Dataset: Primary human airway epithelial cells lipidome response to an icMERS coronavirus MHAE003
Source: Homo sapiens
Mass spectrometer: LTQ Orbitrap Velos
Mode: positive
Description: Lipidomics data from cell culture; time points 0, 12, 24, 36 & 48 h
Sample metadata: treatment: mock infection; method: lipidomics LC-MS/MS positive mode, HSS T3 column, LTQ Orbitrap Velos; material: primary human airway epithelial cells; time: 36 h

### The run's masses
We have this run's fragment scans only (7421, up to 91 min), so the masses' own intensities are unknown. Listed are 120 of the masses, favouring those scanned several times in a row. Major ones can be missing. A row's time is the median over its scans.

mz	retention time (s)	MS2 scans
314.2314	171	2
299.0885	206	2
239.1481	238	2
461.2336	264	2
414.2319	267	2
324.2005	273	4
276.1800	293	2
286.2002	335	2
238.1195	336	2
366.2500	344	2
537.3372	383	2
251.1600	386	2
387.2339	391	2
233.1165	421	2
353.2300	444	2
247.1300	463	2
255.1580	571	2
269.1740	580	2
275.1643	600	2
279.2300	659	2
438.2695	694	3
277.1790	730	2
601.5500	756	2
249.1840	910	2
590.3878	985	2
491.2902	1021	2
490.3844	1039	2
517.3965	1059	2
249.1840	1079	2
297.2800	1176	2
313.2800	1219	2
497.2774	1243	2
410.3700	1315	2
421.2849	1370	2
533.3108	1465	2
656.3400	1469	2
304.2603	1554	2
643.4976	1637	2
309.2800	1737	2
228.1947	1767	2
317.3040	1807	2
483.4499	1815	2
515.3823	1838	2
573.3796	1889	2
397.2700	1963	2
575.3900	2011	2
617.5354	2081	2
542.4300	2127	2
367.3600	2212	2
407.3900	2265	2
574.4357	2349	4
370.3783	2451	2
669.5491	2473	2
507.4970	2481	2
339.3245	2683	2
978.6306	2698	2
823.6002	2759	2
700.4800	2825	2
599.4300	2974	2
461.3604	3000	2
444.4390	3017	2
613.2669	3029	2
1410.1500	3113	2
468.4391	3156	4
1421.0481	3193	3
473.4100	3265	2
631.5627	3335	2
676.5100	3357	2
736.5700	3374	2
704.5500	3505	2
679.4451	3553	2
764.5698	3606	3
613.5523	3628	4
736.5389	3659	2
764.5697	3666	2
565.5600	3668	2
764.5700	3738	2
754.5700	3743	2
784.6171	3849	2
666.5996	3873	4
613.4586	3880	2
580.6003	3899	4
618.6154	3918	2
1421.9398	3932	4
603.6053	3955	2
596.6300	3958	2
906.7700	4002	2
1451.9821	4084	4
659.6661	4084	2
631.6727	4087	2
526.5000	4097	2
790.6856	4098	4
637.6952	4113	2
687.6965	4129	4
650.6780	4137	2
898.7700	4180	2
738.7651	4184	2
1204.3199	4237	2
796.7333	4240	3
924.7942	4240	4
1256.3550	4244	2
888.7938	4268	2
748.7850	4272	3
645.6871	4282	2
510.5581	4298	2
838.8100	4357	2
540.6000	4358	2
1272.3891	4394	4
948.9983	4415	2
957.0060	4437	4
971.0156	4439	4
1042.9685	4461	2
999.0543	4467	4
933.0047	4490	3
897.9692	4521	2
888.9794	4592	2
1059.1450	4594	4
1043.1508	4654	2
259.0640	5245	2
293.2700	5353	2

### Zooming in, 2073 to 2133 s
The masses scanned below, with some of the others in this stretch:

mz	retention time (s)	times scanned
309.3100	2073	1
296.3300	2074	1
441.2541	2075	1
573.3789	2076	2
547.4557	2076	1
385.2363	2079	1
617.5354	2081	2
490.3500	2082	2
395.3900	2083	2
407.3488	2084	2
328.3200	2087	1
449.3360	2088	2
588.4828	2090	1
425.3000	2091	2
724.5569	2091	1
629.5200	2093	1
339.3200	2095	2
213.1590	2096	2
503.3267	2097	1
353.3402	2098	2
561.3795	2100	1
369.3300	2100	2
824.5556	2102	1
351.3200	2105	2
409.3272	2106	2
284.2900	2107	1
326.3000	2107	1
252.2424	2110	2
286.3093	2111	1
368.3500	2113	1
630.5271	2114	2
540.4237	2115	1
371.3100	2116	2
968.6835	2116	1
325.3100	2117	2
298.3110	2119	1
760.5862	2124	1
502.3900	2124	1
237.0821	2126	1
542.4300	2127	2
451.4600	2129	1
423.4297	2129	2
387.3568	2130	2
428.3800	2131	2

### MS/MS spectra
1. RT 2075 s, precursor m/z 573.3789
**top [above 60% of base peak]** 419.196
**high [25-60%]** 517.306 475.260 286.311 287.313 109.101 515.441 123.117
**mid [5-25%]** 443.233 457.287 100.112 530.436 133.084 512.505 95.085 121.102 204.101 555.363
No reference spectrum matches. No formula scored well. By mass alone: 123.117 C9H15+, 121.102 C9H13+, 109.101 C8H13+, 100.112 C6H14N+, 95.085 C7H11+.

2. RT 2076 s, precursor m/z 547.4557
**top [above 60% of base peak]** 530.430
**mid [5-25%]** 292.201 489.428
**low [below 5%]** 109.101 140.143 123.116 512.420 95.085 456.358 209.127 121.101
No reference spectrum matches. Ranked ion formulas (unconfirmed): C32H59N4O3+ 0.83. If C32H59N4O3+: assigned ions: 530.430 C32H56N3O3+, 512.420 C32H54N3O2+, 292.201 C16H26N3O2+, 140.143 C9H18N+, 123.116 C9H15+, 109.101 C8H13+. Neutral losses: NH3 to 530.430.

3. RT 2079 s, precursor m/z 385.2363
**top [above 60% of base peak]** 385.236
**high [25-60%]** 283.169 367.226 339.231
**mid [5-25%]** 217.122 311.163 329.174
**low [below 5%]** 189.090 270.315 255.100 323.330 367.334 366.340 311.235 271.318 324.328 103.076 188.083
Ion formula C24H33O4+; adduct and structure open. Confidence 1.00.
Peaks:
- m/z 189.090 C12H13O2+ (loss of C12H20O2)
- m/z 217.122 C14H17O2+ (loss of C10H16O2)
- m/z 255.100 C16H15O3+ (loss of C8H18O)
- m/z 283.169 C19H23O2+ (loss of C5H10O2)
- m/z 311.163 C20H23O3+ (loss of C4H10O)
- m/z 329.174 C20H25O4+ (loss of C4H8)
- m/z 339.231 C23H31O2+ (loss of CH2O2)
- m/z 367.226 C24H31O3+ (loss of H2O)
- m/z 385.236 C24H33O4+ (precursor)

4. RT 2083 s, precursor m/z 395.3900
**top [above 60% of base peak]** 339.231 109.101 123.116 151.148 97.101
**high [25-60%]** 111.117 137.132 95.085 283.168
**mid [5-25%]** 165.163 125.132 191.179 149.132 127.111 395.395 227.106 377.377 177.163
Likely formula C26H50O2 ([M+H]+, ion C26H51O2+). Confidence 0.80.
Peaks:
- m/z 95.085 C7H11+
- m/z 97.101 C7H13+
- m/z 109.101 C8H13+
- m/z 111.117 C8H15+
- m/z 123.116 C9H15+
- m/z 125.132 C9H17+
- m/z 127.111 C8H15O+
- m/z 137.132 C10H17+
- m/z 149.132 C11H17+
- m/z 151.148 C11H19+
- m/z 165.163 C12H21+
- m/z 177.163 C13H21+
- m/z 191.179 C14H23+
- m/z 377.377 C26H49O+ (loss of H2O)

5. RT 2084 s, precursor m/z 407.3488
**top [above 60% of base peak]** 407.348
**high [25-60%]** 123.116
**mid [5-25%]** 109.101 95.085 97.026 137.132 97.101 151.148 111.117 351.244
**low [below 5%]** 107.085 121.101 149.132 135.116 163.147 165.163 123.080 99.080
Best ion formula, uncertain: C24H48NaO3+. Confidence 0.74.
Peaks:
- m/z 95.085 C7H11+
- m/z 97.026 C3H6NaO2+
- m/z 97.101 C7H13+
- m/z 99.080 C6H11O+
- m/z 107.085 C8H11+
- m/z 109.101 C8H13+
- m/z 111.117 C8H15+
- m/z 121.101 C9H13+
- m/z 123.080 C8H11O+
- m/z 123.116 C9H15+
- m/z 135.116 C10H15+
- m/z 137.132 C10H17+
- m/z 149.132 C11H17+
- m/z 151.148 C11H19+
- m/z 163.147 C12H19+
- m/z 165.163 C12H21+
- m/z 407.348 C24H48NaO3+ (precursor)

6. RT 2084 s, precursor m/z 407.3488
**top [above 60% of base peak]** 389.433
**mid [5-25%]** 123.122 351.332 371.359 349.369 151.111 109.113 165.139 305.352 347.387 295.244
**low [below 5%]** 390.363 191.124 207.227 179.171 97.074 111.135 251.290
Best ion formula, uncertain: C24H48NaO3+. This scan alone may not settle the call. Much of the strong signal is not assigned to this ion.

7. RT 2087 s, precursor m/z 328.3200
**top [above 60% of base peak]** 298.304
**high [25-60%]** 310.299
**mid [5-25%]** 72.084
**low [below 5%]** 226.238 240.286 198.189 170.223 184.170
Ion formula C20H42NO2+; adduct and structure open. Much of the strong signal is not assigned to this ion.

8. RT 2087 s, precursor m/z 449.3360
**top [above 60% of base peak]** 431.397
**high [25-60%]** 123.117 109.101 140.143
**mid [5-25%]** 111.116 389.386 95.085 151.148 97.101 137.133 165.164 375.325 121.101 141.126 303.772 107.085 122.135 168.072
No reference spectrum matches. No formula scored well. By mass alone: 165.164 C12H21+, 151.148 C11H19+, 140.143 C9H18N+, 137.133 C10H17+, 123.117 C9H15+, 121.101 C9H13+, 111.116 C8H15+, 109.101 C8H13+, 107.085 C8H11+, 97.101 C7H13+, 95.085 C7H11+.

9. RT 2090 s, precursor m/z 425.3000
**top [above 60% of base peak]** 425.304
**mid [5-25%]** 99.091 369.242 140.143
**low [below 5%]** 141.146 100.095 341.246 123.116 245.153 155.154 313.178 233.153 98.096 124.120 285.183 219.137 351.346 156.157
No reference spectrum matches. No formula scored well. By mass alone: 155.154 C9H19N2+, 140.143 C9H18N+, 123.116 C9H15+, 99.091 C5H11N2+, 98.096 C6H12N+.

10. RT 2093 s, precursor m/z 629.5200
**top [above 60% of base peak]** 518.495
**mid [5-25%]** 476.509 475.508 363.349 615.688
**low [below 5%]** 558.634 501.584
Likely inorganic or metal-containing ion. This scan alone may not settle the call. Confidence 0.75.

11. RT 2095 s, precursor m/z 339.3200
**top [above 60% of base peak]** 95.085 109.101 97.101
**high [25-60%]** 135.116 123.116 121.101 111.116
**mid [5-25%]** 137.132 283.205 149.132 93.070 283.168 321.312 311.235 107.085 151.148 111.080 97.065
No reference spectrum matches. No formula scored well. By mass alone: 137.132 C10H17+, 135.116 C10H15+, 123.116 C9H15+, 121.101 C9H13+, 111.116 C8H15+, 109.101 C8H13+, 107.085 C8H11+, 97.101 C7H13+, 95.085 C7H11+, 93.070 C7H9+.

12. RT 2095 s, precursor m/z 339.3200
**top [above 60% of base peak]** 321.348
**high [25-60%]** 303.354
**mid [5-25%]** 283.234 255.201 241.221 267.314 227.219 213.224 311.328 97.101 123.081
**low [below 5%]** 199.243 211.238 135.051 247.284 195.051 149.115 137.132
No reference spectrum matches. No formula scored well. By mass alone: 123.081 C8H11O+, 97.101 C7H13+.

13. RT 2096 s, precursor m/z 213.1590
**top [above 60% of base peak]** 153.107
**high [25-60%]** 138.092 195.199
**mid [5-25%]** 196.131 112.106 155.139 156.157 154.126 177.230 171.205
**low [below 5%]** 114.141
Best ion formula, uncertain: C11H21N2O2+. Much of the strong signal is not assigned to this ion.

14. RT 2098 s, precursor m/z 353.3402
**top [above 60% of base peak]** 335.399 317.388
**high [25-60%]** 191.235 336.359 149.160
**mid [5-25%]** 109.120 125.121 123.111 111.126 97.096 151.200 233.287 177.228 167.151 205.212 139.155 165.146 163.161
Ion formula C23H45O2+; adduct and structure open. This scan alone may not settle the call. Much of the strong signal is not assigned to this ion.

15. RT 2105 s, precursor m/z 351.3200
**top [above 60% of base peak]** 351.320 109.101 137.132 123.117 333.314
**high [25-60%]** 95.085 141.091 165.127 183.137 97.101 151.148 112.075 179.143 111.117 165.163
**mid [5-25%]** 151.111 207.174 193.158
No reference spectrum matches. No formula scored well. By mass alone: 151.148 C11H19+, 137.132 C10H17+, 123.117 C9H15+, 111.117 C8H15+, 109.101 C8H13+, 97.101 C7H13+, 95.085 C7H11+.

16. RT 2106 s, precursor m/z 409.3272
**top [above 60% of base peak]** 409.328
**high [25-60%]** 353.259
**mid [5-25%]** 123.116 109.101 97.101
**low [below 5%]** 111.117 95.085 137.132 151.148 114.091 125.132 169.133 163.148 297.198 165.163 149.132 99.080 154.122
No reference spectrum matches. No formula scored well. By mass alone: 151.148 C11H19+, 137.132 C10H17+, 123.116 C9H15+, 111.117 C8H15+, 109.101 C8H13+, 97.101 C7H13+, 95.085 C7H11+.

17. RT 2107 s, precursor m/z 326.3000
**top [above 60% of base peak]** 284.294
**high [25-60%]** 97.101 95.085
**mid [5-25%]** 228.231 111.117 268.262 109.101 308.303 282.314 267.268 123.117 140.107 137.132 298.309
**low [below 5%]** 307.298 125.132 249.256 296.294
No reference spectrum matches. No formula scored well. By mass alone: 123.117 C9H15+, 111.117 C8H15+, 109.101 C8H13+, 97.101 C7H13+, 95.085 C7H11+.

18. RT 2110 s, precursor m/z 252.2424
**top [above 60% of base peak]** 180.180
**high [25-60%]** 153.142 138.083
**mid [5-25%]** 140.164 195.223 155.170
Best ion formula, uncertain: C15H30N3+. This scan alone may not settle the call. Much of the strong signal is not assigned to this ion.

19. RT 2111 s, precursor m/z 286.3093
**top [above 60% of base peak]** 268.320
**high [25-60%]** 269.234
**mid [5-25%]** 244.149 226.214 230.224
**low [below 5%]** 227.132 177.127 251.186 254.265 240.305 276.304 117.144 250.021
Best ion formula, uncertain: C18H40NO+. Much of the strong signal is not assigned to this ion.

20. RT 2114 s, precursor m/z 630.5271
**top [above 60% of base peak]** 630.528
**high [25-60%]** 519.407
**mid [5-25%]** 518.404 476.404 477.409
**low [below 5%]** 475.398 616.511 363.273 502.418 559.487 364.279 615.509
Likely inorganic or metal-containing ion. This scan alone may not settle the call. Confidence 0.78.

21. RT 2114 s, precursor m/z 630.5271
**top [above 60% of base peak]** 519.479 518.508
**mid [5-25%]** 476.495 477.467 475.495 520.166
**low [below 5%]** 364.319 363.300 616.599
Likely inorganic or metal-containing ion. This scan alone may not settle the call. Confidence 0.78.

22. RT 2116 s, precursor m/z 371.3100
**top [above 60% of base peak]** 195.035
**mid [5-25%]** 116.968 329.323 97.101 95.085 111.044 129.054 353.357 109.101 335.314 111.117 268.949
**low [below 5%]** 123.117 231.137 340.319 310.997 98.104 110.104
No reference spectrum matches. No formula scored well. By mass alone: 111.117 C8H15+, 109.101 C8H13+, 97.101 C7H13+, 95.085 C7H11+.

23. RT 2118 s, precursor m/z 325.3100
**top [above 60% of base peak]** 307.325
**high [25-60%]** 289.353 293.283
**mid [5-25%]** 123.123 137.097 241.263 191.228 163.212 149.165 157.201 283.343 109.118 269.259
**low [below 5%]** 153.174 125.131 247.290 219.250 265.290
Ion formula C21H41O2+; adduct and structure open. This scan alone may not settle the call. Much of the strong signal is not assigned to this ion.

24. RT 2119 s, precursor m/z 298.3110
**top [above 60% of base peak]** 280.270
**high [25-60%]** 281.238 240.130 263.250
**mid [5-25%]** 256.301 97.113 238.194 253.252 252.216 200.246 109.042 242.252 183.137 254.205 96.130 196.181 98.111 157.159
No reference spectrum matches. No formula scored well. Neutral losses: C2H2O to 256.301. By mass alone: 157.159 C10H21O+.

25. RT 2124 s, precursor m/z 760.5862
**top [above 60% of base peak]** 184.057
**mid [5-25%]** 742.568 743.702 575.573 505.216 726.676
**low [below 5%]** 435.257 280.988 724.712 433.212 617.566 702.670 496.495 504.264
Best ion formula, uncertain: C42H83NO8P+. This scan alone may not settle the call.

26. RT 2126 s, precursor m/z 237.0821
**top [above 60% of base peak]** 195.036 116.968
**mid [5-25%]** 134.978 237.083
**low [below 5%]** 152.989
Likely inorganic or metal-containing ion. Confidence 0.93.

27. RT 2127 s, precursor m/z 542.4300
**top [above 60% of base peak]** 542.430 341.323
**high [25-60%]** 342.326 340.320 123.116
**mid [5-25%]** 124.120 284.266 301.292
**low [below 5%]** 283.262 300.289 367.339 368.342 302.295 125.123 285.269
Best ion formula, uncertain: C31H58NO6+. What was isolated is the M+2 isotope of that ion. Confidence 0.68.

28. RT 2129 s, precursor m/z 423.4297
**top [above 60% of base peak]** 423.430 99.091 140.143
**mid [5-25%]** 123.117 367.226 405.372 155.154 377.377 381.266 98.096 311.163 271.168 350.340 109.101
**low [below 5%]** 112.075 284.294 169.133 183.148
Tentatively N-(2,2,6,6-tetramethylpiperidin-4-yl)octadecanamide, CCCCCCCCCCCCCCCCCC(=O)NC1CC(C)(C)NC(C)(C)C1 or a related isomer (C27H54N2O, [M+H]+). Confidence 0.63.
Peaks:
- m/z 98.096 C6H12N+
- m/z 99.091 C5H11N2+
- m/z 109.101 C8H13+
- m/z 112.075 C6H10NO+
- m/z 123.117 C9H15+
- m/z 140.143 C9H18N+
- m/z 155.154 C9H19N2+
- m/z 350.340 C23H44NO+ (loss of C4H11N)
- m/z 377.377 C26H49O+ (loss of CH6N2)
- m/z 423.430 C27H55N2O+ (precursor)

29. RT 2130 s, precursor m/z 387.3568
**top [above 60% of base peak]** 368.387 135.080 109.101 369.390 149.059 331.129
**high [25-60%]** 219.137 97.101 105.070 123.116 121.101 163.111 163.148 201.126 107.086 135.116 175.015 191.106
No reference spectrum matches. No formula scored well. By mass alone: 163.148 C12H19+, 135.116 C10H15+, 123.116 C9H15+, 121.101 C9H13+, 109.101 C8H13+, 107.086 C8H11+, 105.070 C8H9+, 97.101 C7H13+.

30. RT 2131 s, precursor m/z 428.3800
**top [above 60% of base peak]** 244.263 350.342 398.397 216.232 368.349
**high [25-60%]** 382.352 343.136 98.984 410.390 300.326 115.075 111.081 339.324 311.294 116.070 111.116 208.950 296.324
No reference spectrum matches. No formula scored well. By mass alone: 116.070 C5H10NO2+, 111.116 C8H15+, 111.081 C7H11O+.

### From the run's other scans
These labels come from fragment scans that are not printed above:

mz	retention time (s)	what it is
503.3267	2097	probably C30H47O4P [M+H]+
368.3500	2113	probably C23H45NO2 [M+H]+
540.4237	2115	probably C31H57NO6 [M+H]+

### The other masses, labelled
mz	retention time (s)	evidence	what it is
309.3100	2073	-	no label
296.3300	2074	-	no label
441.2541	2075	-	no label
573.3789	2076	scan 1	no label
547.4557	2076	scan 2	no label
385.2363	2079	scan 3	C24H33O4+
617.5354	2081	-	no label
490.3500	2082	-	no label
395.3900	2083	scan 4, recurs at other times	probably C26H50O2 [M+H]+ (perhaps background, or a peak's tail)
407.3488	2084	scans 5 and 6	tentatively C24H48NaO3+
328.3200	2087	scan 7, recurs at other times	probably C20H42NO2+ (the spectrum may be mixed) (perhaps background, or a peak's tail)
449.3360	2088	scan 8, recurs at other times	no label (perhaps background, or a peak's tail)
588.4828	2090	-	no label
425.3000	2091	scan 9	no label
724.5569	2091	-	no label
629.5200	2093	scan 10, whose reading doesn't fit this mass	no label
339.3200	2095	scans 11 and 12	no label
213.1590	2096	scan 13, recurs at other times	tentatively C11H21N2O2+ (the spectrum may be mixed) (perhaps background, or a peak's tail)
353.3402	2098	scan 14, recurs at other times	probably C23H45O2+ (the spectrum may be mixed) (perhaps background, or a peak's tail)
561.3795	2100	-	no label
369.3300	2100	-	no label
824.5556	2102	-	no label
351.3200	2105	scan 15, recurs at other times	no label (perhaps background, or a peak's tail)
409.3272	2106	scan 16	no label
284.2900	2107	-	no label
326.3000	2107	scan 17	no label
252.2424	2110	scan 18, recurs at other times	tentatively C15H30N3+ (the spectrum may be mixed) (perhaps background, or a peak's tail)
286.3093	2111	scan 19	tentatively C18H40NO+ (the spectrum may be mixed)
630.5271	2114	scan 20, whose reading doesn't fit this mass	no label
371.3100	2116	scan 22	no label
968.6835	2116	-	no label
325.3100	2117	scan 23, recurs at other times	probably C21H41O2+ (the spectrum may be mixed) (perhaps background, or a peak's tail)
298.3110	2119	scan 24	no label
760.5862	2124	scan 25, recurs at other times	tentatively C42H83NO8P+ (perhaps background, or a peak's tail)
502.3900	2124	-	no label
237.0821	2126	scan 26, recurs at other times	probably an inorganic or metal-containing ion (perhaps background, or a peak's tail)
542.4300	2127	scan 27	perhaps an isotope peak of C31H58NO6+
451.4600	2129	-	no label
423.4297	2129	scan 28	tentatively N-(2,2,6,6-tetramethylpiperidin-4-yl)octadecanamide or an isomer, C27H54N2O [M+H]+, usually a lab contaminant
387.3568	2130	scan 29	no label
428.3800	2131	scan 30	no label